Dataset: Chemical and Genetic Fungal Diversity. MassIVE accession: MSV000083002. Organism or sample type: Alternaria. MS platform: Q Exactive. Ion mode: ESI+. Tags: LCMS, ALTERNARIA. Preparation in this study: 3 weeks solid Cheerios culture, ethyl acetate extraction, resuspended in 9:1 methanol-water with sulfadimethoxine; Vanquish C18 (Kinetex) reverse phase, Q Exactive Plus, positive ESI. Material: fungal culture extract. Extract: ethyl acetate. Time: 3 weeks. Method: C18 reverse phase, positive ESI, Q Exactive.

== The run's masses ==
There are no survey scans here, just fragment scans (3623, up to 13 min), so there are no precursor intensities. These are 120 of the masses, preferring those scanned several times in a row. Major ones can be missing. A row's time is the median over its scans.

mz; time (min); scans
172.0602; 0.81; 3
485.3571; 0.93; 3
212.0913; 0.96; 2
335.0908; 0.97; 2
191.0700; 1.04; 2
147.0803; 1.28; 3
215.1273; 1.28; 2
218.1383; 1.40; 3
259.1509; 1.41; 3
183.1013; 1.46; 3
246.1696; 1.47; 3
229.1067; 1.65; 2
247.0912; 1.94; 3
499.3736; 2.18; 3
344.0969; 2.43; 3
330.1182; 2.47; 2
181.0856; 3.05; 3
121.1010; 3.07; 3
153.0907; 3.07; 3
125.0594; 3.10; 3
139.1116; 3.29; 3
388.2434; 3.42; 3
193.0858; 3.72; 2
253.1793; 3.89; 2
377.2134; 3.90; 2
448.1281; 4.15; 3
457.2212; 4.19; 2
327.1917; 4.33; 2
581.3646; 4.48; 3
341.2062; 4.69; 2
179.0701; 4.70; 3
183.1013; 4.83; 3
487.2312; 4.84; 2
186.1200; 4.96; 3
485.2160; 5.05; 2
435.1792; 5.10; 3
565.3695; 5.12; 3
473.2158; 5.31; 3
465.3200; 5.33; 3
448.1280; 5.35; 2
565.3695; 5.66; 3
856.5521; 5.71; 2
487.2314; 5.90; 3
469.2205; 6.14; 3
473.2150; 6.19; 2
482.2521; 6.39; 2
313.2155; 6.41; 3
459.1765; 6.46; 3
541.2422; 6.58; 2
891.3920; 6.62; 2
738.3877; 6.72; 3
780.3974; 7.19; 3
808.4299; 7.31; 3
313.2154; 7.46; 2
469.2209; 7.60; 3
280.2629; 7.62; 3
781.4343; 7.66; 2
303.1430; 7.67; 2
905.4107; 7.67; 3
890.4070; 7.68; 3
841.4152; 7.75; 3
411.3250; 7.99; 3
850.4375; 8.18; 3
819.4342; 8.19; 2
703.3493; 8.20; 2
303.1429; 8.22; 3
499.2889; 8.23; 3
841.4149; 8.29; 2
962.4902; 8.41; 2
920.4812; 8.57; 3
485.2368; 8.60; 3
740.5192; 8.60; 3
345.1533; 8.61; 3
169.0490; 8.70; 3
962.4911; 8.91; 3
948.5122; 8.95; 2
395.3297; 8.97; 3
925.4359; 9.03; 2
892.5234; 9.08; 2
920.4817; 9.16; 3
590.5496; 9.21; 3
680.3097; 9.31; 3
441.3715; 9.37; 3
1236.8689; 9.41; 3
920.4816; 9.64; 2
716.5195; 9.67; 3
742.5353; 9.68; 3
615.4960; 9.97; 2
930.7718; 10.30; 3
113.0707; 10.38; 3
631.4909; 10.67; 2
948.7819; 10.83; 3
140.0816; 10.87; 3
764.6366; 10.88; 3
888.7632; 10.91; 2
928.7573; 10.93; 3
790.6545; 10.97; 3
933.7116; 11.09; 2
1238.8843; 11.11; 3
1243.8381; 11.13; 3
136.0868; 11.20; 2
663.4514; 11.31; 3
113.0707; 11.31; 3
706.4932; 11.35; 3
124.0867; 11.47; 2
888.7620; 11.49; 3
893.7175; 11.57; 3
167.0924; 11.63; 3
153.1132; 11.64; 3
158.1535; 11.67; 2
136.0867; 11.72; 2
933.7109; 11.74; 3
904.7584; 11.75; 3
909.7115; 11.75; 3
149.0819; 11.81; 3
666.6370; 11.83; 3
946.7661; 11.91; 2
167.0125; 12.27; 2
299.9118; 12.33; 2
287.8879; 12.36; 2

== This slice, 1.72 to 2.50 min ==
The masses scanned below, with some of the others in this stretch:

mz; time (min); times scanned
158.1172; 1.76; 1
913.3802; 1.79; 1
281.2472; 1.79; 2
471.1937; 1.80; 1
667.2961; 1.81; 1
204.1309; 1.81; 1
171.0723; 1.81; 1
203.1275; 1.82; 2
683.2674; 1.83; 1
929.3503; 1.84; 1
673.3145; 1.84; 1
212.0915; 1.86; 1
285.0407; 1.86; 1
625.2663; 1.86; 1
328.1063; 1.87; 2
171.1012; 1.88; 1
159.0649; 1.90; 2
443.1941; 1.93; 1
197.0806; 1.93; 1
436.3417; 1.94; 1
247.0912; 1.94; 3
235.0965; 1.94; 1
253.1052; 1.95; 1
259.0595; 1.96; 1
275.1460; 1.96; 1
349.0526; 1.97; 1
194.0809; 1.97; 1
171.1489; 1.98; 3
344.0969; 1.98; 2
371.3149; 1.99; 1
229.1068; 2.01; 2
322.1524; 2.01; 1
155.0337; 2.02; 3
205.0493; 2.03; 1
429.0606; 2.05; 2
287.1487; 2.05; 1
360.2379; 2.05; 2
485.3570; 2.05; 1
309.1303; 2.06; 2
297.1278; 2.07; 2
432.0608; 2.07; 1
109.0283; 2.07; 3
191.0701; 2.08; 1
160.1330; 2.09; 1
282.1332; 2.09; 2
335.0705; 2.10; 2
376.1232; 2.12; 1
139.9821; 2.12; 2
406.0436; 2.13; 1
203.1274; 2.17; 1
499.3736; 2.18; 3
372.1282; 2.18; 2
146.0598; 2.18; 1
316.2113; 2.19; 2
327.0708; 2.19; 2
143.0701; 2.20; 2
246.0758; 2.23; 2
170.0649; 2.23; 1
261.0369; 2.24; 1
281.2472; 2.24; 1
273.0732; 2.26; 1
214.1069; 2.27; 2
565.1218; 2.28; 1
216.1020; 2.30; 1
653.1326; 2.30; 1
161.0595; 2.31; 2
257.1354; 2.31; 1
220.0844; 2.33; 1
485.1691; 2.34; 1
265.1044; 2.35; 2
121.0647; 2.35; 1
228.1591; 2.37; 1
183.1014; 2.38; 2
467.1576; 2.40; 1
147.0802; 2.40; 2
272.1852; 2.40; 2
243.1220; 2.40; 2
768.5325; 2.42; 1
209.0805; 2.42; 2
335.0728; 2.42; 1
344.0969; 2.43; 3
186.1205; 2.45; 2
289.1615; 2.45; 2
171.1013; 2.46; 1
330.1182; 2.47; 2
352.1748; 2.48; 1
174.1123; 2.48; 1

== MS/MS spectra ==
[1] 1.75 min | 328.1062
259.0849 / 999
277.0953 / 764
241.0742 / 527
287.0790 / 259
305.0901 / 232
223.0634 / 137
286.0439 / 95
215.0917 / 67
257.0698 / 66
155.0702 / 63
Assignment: Low-mass fragments fit 155.0702 C8H11O3+.

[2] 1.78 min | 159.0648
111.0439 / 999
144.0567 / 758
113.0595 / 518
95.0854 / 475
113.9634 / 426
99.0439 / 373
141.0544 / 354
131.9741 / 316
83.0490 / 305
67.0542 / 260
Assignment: Likely formula C7H10O4 ([M+H]+, ion C7H11O4+).
Annotated peaks: m/z 67.0542 C5H7+ | m/z 83.0490 C5H7O+ | m/z 99.0439 C5H7O2+ | m/z 111.0439 C6H7O2+ | m/z 113.0595 C6H9O2+ | m/z 141.0544 C7H9O3+

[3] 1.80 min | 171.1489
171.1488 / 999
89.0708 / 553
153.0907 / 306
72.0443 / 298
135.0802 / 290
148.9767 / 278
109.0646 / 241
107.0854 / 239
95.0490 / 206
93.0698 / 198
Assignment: Likely formula C9H18N2O ([M+H]+, ion C9H19N2O+).
Annotated peaks: m/z 72.0443 C3H6NO+ | m/z 89.0708 C3H9N2O+ | m/z 93.0698 C7H9+ | m/z 107.0854 C8H11+ | m/z 171.1488 C9H19N2O+ (precursor)

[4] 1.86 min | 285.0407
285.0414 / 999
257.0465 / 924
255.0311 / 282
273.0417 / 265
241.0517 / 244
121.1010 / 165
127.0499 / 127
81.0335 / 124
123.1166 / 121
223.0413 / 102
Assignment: Reads as iron adduct ion (FeC11H17O5+).

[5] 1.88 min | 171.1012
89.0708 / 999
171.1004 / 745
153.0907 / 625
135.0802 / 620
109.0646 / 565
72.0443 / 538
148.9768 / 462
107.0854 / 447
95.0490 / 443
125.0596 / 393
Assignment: Likely formula C9H14O3 ([M+H]+, ion C9H15O3+).
Annotated peaks: m/z 95.0490 C6H7O+ | m/z 107.0854 C8H11+ | m/z 109.0646 C7H9O+ | m/z 125.0596 C7H9O2+ | m/z 135.0802 C9H11O+ | m/z 153.0907 C9H13O2+ | m/z 171.1004 C9H15O3+ (precursor)

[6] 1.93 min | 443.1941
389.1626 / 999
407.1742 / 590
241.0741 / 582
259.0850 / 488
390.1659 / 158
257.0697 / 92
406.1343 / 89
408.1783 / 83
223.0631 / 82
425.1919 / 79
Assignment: Mass differences fit 2 H2O to 407.1742, 3 H2O to 389.1626.

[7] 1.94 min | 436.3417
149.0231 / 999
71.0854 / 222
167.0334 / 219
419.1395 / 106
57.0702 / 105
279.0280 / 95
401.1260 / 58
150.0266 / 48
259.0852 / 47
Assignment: Likely formula C26H42O4 ([M+NH4]+, ion C26H46NO4+). Class: Benzene and substituted derivatives. A better scan would help confirm this.
Annotated peaks: m/z 57.0702 C4H9+ | m/z 71.0854 C5H11+ | m/z 149.0231 C8H5O3+ | m/z 167.0334 C8H7O4+

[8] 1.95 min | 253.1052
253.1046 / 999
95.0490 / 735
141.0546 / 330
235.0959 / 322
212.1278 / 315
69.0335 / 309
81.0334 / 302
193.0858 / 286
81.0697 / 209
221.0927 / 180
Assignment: Ion formula probably C11H18NaO5+. Another ion of the same compound would help confirm this.
Annotated peaks: m/z 69.0335 C4H5O+ | m/z 81.0334 C5H5O+ | m/z 81.0697 C6H9+ | m/z 95.0490 C6H7O+ | m/z 141.0546 C7H9O3+ | m/z 193.0858 C11H13O3+ | m/z 253.1046 C11H18NaO5+ (precursor)

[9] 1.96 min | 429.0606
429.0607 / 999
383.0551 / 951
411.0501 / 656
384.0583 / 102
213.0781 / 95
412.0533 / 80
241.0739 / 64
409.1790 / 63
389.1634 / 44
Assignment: Mass differences fit H2O to 411.0501, CH2O2 to 383.0551.

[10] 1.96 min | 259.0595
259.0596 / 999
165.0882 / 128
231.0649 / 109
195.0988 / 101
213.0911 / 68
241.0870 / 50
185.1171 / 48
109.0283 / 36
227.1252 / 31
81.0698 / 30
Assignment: The ion is C14H11O5+. A better scan would help confirm this.

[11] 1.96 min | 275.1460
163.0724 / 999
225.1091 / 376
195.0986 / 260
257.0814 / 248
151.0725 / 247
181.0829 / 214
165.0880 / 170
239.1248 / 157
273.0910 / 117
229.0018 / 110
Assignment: Ion formula probably C9H19N6O4+.
Annotated peaks: m/z 163.0724 C6H7N6+ | m/z 165.0880 C6H9N6+ | m/z 181.0829 C6H9N6O+ | m/z 195.0986 C7H11N6O+ | m/z 225.1091 C8H13N6O2+ | m/z 239.1248 C9H15N6O2+
Possible structures for C9H18N6O4 [M+H]+ (probability): COCN(CO)c1nc(N)nc(N(CO)COC)n1 (in silico) (9%) | COCN(COC)c1nc(N)nc(N(CO)CO)n1 (7%) | COCNc1nc(NCOC)nc(N(CO)CO)n1 (4%) | other (80%)

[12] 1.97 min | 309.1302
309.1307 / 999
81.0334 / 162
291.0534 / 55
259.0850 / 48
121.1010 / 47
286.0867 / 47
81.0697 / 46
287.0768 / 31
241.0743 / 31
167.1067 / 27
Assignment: Likely formula C14H22O6 ([M+Na]+, ion C14H22NaO6+). A better scan would help confirm this.
Annotated peaks: m/z 81.0334 C5H5O+ | m/z 81.0697 C6H9+ | m/z 121.1010 C9H13+ | m/z 167.1067 C10H15O2+ | m/z 309.1307 C14H22NaO6+ (precursor)

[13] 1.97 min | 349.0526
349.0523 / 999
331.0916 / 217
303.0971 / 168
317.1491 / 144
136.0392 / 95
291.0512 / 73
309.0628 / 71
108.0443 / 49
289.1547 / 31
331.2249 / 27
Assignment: Ion formula probably C14H14NaO9+. Another ion of the same compound would help confirm this.

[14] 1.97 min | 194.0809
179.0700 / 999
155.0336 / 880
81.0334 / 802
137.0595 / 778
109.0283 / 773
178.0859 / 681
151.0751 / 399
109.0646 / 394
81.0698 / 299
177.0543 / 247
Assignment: The ion is C10H12NO3+.
Annotated peaks: m/z 81.0334 C5H5O+ | m/z 81.0698 C6H9+ | m/z 109.0283 C6H5O2+ | m/z 109.0646 C7H9O+ | m/z 137.0595 C8H9O2+ | m/z 151.0751 C9H11O2+ | m/z 177.0543 C10H9O3+

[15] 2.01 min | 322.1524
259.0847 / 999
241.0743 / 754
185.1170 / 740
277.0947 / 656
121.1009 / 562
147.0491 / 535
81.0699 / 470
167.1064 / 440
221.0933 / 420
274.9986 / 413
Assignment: Mass differences fit C2H7N to 277.0947. Low-mass fragments fit 121.1009 C9H13+, 81.0699 C6H9+.

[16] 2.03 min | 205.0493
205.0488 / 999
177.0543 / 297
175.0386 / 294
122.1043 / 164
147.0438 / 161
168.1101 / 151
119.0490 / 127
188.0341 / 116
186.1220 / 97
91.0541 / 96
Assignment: Ion formula probably C11H9O4+.

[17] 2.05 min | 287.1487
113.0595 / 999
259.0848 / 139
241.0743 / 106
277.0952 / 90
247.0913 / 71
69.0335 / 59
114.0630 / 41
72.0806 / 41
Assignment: Comes out with scan 12, and together they fit one molecule, C14H22O6, as [M+Na]+ there and [M+H]+ here. Tentatively C=C(C)C(=O)OCCOCCOCCOC(=O)C(=C)C (C14H22O6, [M+H]+).
Annotated peaks: m/z 69.0335 C4H5O+ | m/z 113.0595 C6H9O2+
Possible structures for C14H22O6 [M+H]+ (probability): C=C(C)C(=O)OCCOCCOCCOC(=O)C(=C)C (61%) | other (39%)

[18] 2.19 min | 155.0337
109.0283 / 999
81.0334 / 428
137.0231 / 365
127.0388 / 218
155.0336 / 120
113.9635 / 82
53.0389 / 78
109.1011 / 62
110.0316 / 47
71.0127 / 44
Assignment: The ion is C7H7O4+.
Annotated peaks: m/z 53.0389 C4H5+ | m/z 71.0127 C3H3O2+ | m/z 81.0334 C5H5O+ | m/z 109.0283 C6H5O2+ | m/z 127.0388 C6H7O3+ | m/z 137.0231 C7H5O3+ | m/z 155.0336 C7H7O4+ (precursor)

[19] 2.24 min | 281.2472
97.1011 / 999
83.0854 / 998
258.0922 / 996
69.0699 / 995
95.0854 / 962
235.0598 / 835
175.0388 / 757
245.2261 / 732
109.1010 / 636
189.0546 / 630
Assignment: The ion is C18H33O2+.
Annotated peaks: m/z 69.0699 C5H9+ | m/z 83.0854 C6H11+ | m/z 95.0854 C7H11+ | m/z 97.1011 C7H13+ | m/z 109.1010 C8H13+ | m/z 245.2261 C18H29+

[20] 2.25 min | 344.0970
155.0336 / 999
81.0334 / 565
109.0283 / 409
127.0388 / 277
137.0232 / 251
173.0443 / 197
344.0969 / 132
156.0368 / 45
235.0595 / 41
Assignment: The ion is C14H18NO9+.
Annotated peaks: m/z 81.0334 C5H5O+ | m/z 109.0283 C6H5O2+ | m/z 127.0388 C6H7O3+ | m/z 137.0232 C7H5O3+ | m/z 155.0336 C7H7O4+ | m/z 173.0443 C7H9O5+ | m/z 235.0595 C12H11O5+ | m/z 344.0969 C14H18NO9+ (precursor)

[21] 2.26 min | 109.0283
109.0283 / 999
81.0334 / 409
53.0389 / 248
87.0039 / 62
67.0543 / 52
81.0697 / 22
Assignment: The ion is C6H5O2+.
Annotated peaks: m/z 53.0389 C4H5+ | m/z 81.0334 C5H5O+ | m/z 109.0283 C6H5O2+ (precursor)
Possible structures (probability): 1,4-benzoquinone, O=C1C=CC(=O)C=C1 as [M+H]+ (27%) | 5-Hydroxymethyl-2-furancarboxaldehyde, O=Cc1ccc(CO)o1 as [M+H-H2O]+ (10%) | 1,2-Benzoquinone, O=C1C=CC=CC1=O as [M+H]+ (6%) | other (57%)

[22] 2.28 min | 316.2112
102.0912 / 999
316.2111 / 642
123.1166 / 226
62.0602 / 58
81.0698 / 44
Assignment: Likely formula C16H29NO5 ([M+H]+, ion C16H30NO5+). Class: Fatty Acyls.
Annotated peaks: m/z 62.0602 C2H8NO+ | m/z 81.0698 C6H9+ | m/z 102.0912 C5H12NO+ | m/z 123.1166 C9H15+ | m/z 316.2111 C16H30NO5+ (precursor)
Possible structures for C16H29NO5 [M+H]+ (probability): COC(=O)CCC(=O)OCCN1C(C)(C)CC(O)CC1(C)C (11%) | CC1(C)CC(OC(=O)CCCC(=O)O)CC(C)(C)N1CCO (in silico) (3%) | COC(=O)CCC(=O)OC1CC(C)(C)N(CCO)C(C)(C)C1 (in silico) (3%) | other (83%)

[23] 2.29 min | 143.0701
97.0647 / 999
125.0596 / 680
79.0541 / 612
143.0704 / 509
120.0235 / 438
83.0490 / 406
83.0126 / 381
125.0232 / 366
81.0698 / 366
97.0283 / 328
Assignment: The ion is C7H11O3+.
Annotated peaks: m/z 79.0541 C6H7+ | m/z 81.0698 C6H9+ | m/z 83.0126 C4H3O2+ | m/z 83.0490 C5H7O+ | m/z 97.0283 C5H5O2+ | m/z 97.0647 C6H9O+ | m/z 125.0596 C7H9O2+ | m/z 143.0704 C7H11O3+ (precursor)

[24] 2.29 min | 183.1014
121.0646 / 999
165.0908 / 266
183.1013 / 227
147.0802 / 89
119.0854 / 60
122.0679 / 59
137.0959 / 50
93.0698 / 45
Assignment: The ion is C10H15O3+.
Annotated peaks: m/z 93.0698 C7H9+ | m/z 119.0854 C9H11+ | m/z 121.0646 C8H9O+ | m/z 137.0959 C9H13O+ | m/z 147.0802 C10H11O+ | m/z 165.0908 C10H13O2+ | m/z 183.1013 C10H15O3+ (precursor)

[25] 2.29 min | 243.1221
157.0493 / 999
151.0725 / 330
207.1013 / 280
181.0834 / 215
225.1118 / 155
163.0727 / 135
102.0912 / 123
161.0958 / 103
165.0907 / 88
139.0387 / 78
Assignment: Likely formula C12H18O5 ([M+H]+, ion C12H19O5+).
Annotated peaks: m/z 139.0387 C7H7O3+ | m/z 157.0493 C7H9O4+ | m/z 161.0958 C11H13O+ | m/z 165.0907 C10H13O2+ | m/z 207.1013 C12H15O3+ | m/z 225.1118 C12H17O4+

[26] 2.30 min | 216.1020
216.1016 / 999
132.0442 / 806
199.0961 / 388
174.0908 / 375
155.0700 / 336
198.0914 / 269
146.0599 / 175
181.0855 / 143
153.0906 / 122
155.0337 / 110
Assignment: The ion is C13H14NO2+.
Annotated peaks: m/z 132.0442 C8H6NO+ | m/z 146.0599 C9H8NO+ | m/z 174.0908 C11H12NO+ | m/z 198.0914 C13H12NO+ | m/z 216.1016 C13H14NO2+ (precursor)

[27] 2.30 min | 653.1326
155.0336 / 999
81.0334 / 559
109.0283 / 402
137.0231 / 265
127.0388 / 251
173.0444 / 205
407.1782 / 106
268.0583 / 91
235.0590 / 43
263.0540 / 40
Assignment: Low-mass fragments fit 173.0444 C7H9O5+, 155.0336 C7H7O4+, 127.0388 C6H7O3+, 109.0283 C6H5O2+, 81.0334 C5H5O+.

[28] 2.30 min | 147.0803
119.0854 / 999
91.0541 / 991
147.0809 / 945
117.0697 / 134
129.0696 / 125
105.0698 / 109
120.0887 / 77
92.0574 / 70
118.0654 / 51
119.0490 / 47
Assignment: The ion is C10H11O+.
Annotated peaks: m/z 91.0541 C7H7+ | m/z 105.0698 C8H9+ | m/z 117.0697 C9H9+ | m/z 119.0490 C8H7O+ | m/z 119.0854 C9H11+ | m/z 129.0696 C10H9+ | m/z 147.0809 C10H11O+ (precursor)

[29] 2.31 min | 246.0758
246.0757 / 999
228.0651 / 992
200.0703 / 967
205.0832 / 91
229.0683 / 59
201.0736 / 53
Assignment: Likely formula C13H11NO4 ([M+H]+, ion C13H12NO4+).
Annotated peaks: m/z 200.0703 C12H10NO2+ | m/z 228.0651 C13H10NO3+ | m/z 246.0757 C13H12NO4+ (precursor)

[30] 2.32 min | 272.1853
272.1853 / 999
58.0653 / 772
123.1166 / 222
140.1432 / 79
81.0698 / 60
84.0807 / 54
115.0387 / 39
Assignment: Likely formula C14H25NO4 ([M+H]+, ion C14H26NO4+). Class: Fatty Acyls.
Annotated peaks: m/z 58.0653 C3H8N+ | m/z 81.0698 C6H9+ | m/z 84.0807 C5H10N+ | m/z 115.0387 C5H7O3+ | m/z 123.1166 C9H15+ | m/z 140.1432 C9H18N+ | m/z 272.1853 C14H26NO4+ (precursor)
Possible structures for C14H25NO4 [M+H]+ (probability): COC(=O)CCC(=O)OC1CC(C)(C)NC(C)(C)C1 (25%) | CC1(C)CC(OC(=O)CCCC(=O)O)CC(C)(C)N1 (23%) | CC(CC(=O)OC1CC(C)(C)NC(C)(C)C1)C(=O)O (4%) | other (48%)

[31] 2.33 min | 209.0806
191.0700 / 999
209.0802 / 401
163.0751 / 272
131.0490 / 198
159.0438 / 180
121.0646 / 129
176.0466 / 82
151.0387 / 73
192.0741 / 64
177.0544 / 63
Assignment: Likely formula C11H12O4 ([M+H]+, ion C11H13O4+).
Annotated peaks: m/z 121.0646 C8H9O+ | m/z 131.0490 C9H7O+ | m/z 151.0387 C8H7O3+ | m/z 159.0438 C10H7O2+ | m/z 163.0751 C10H11O2+ | m/z 177.0544 C10H9O3+ | m/z 191.0700 C11H11O3+ | m/z 209.0802 C11H13O4+ (precursor)

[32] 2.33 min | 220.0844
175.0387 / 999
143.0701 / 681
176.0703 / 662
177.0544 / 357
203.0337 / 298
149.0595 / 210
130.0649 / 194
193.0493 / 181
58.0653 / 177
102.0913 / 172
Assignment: Low-mass fragments fit 143.0701 C7H11O3+, 130.0649 C9H8N+, 102.0913 C5H12NO+, 58.0653 C3H8N+. Often a marker: 130.0649 (indole methylene); isomers are possible.

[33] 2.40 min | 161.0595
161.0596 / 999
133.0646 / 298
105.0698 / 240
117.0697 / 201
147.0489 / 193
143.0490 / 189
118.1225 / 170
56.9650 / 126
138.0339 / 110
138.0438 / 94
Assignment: The ion is C10H9O2+.

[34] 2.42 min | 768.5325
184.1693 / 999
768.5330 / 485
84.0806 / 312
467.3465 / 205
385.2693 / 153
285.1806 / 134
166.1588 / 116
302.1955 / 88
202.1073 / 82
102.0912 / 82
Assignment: Low-mass fragments fit 166.1588 C11H20N+, 102.0912 C5H12NO+, 84.0806 C5H10N+. Often a marker: 84.0806 (lysine or pipecolate immonium); isomers are possible.

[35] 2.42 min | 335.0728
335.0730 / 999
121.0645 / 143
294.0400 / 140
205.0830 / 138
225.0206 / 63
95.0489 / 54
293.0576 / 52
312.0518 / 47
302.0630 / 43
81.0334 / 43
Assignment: Low-mass fragments fit 121.0645 C8H9O+, 95.0489 C6H7O+, 81.0334 C5H5O+.

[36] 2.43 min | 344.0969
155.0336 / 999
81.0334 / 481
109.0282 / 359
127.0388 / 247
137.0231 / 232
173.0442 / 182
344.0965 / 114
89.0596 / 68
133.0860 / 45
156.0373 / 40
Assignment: The ion is C14H18NO9+.
Annotated peaks: m/z 81.0334 C5H5O+ | m/z 89.0596 C4H9O2+ | m/z 109.0282 C6H5O2+ | m/z 127.0388 C6H7O3+ | m/z 133.0860 C6H13O3+ | m/z 137.0231 C7H5O3+ | m/z 155.0336 C7H7O4+ | m/z 173.0442 C7H9O5+ | m/z 344.0965 C14H18NO9+ (precursor)

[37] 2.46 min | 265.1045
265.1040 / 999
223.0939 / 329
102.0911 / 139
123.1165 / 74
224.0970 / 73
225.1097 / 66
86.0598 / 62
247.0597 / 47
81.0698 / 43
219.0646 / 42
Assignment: Likely formula C12H18O5 ([M+Na]+, ion C12H18NaO5+). Another ion of the same compound would help confirm this.
Annotated peaks: m/z 81.0698 C6H9+ | m/z 123.1165 C9H15+ | m/z 223.0939 C10H16NaO4+ | m/z 265.1040 C12H18NaO5+ (precursor)

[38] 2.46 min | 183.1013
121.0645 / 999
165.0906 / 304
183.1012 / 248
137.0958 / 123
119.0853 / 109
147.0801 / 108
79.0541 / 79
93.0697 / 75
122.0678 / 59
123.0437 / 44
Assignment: The ion is C10H15O3+.
Annotated peaks: m/z 79.0541 C6H7+ | m/z 93.0697 C7H9+ | m/z 119.0853 C9H11+ | m/z 121.0645 C8H9O+ | m/z 123.0437 C7H7O2+ | m/z 137.0958 C9H13O+ | m/z 147.0801 C10H11O+ | m/z 165.0906 C10H13O2+ | m/z 183.1012 C10H15O3+ (precursor)

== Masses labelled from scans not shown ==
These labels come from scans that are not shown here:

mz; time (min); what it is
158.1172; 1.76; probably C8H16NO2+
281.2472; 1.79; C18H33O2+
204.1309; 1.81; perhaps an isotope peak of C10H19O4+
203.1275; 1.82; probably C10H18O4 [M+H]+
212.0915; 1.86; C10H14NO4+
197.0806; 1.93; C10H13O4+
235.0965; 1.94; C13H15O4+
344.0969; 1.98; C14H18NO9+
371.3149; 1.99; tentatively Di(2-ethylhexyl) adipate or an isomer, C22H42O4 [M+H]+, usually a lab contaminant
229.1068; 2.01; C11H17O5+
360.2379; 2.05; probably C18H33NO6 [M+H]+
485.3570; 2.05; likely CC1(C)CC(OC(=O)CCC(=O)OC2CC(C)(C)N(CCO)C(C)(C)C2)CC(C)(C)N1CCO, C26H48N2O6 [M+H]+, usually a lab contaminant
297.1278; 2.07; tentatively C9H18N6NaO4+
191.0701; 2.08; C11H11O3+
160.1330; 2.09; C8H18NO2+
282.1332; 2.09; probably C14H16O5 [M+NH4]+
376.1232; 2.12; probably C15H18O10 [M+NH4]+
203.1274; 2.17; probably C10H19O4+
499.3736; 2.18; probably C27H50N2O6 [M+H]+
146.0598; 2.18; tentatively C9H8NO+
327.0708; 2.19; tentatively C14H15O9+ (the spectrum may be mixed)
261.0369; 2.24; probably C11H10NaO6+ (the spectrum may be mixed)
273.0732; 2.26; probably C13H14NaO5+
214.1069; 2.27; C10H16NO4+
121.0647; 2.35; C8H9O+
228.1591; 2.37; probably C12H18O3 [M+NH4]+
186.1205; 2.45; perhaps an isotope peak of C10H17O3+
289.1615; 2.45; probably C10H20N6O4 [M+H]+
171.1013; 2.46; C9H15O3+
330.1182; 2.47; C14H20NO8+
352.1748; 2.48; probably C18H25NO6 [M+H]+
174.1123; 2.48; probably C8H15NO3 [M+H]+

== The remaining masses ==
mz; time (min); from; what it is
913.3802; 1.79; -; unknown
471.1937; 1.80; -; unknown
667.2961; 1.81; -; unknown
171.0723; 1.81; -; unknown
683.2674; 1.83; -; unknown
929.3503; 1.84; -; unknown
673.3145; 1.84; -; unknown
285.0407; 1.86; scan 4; probably an iron adduct ion
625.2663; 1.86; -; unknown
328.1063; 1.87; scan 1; unknown
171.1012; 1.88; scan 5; probably C9H14O3 [M+H]+
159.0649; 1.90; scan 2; probably C7H10O4 [M+H]+
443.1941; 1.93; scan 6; unknown
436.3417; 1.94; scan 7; probably C26H42O4 [M+NH4]+
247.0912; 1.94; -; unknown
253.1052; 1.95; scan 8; tentatively C11H18NaO5+
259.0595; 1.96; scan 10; probably C14H11O5+
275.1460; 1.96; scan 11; tentatively C9H19N6O4+
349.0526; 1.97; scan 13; tentatively C14H14NaO9+
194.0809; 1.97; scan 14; C10H12NO3+
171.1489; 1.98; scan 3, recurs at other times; probably C9H18N2O [M+H]+ (perhaps background, or a peak's tail)
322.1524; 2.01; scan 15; unknown
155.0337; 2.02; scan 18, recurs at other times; C7H7O4+ (perhaps background, or a peak's tail)
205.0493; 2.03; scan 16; tentatively C11H9O4+
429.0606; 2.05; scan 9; unknown
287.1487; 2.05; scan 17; tentatively C=C(C)C(=O)OCCOCCOCCOC(=O)C(=C)C, C14H22O6 [M+H]+, usually a lab contaminant
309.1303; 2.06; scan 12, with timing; probably [M+Na]+ of the molecule that gives 287.1487 (tentatively C=C(C)C(=O)OCCOCCOCCOC(=O)C(=C)C), usually a lab contaminant
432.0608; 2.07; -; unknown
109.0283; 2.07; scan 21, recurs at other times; C6H5O2+ (perhaps background, or a peak's tail)
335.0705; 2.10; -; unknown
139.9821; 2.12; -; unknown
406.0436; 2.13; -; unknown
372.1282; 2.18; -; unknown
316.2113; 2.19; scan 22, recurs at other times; probably C16H29NO5 [M+H]+ (perhaps background, or a peak's tail)
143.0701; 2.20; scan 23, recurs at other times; C7H11O3+ (perhaps background, or a peak's tail)
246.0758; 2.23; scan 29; probably C13H11NO4 [M+H]+
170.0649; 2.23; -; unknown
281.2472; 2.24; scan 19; C18H33O2+
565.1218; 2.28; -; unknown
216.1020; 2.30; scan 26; C13H14NO2+
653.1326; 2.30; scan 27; unknown
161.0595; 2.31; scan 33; probably C10H9O2+
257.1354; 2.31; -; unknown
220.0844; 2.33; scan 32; unknown
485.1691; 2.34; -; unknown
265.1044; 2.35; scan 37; probably C12H18O5 [M+Na]+
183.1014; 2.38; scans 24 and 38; C10H15O3+
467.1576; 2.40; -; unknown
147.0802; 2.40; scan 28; C10H11O+
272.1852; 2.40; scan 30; probably C14H25NO4 [M+H]+
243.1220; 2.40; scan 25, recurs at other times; probably C12H18O5 [M+H]+ (perhaps background, or a peak's tail)
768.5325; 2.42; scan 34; unknown
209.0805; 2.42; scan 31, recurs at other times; probably C11H12O4 [M+H]+ (perhaps background, or a peak's tail)
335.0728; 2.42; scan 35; unknown
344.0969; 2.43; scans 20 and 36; C14H18NO9+

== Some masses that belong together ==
- At 2.05 min, 2 masses probably come from one molecule, tentatively C=C(C)C(=O)OCCOCCOCCOC(=O)C(=C)C (C14H22O6), usually a lab contaminant: 287.1487 [M+H]+ and 309.1303 [M+Na]+.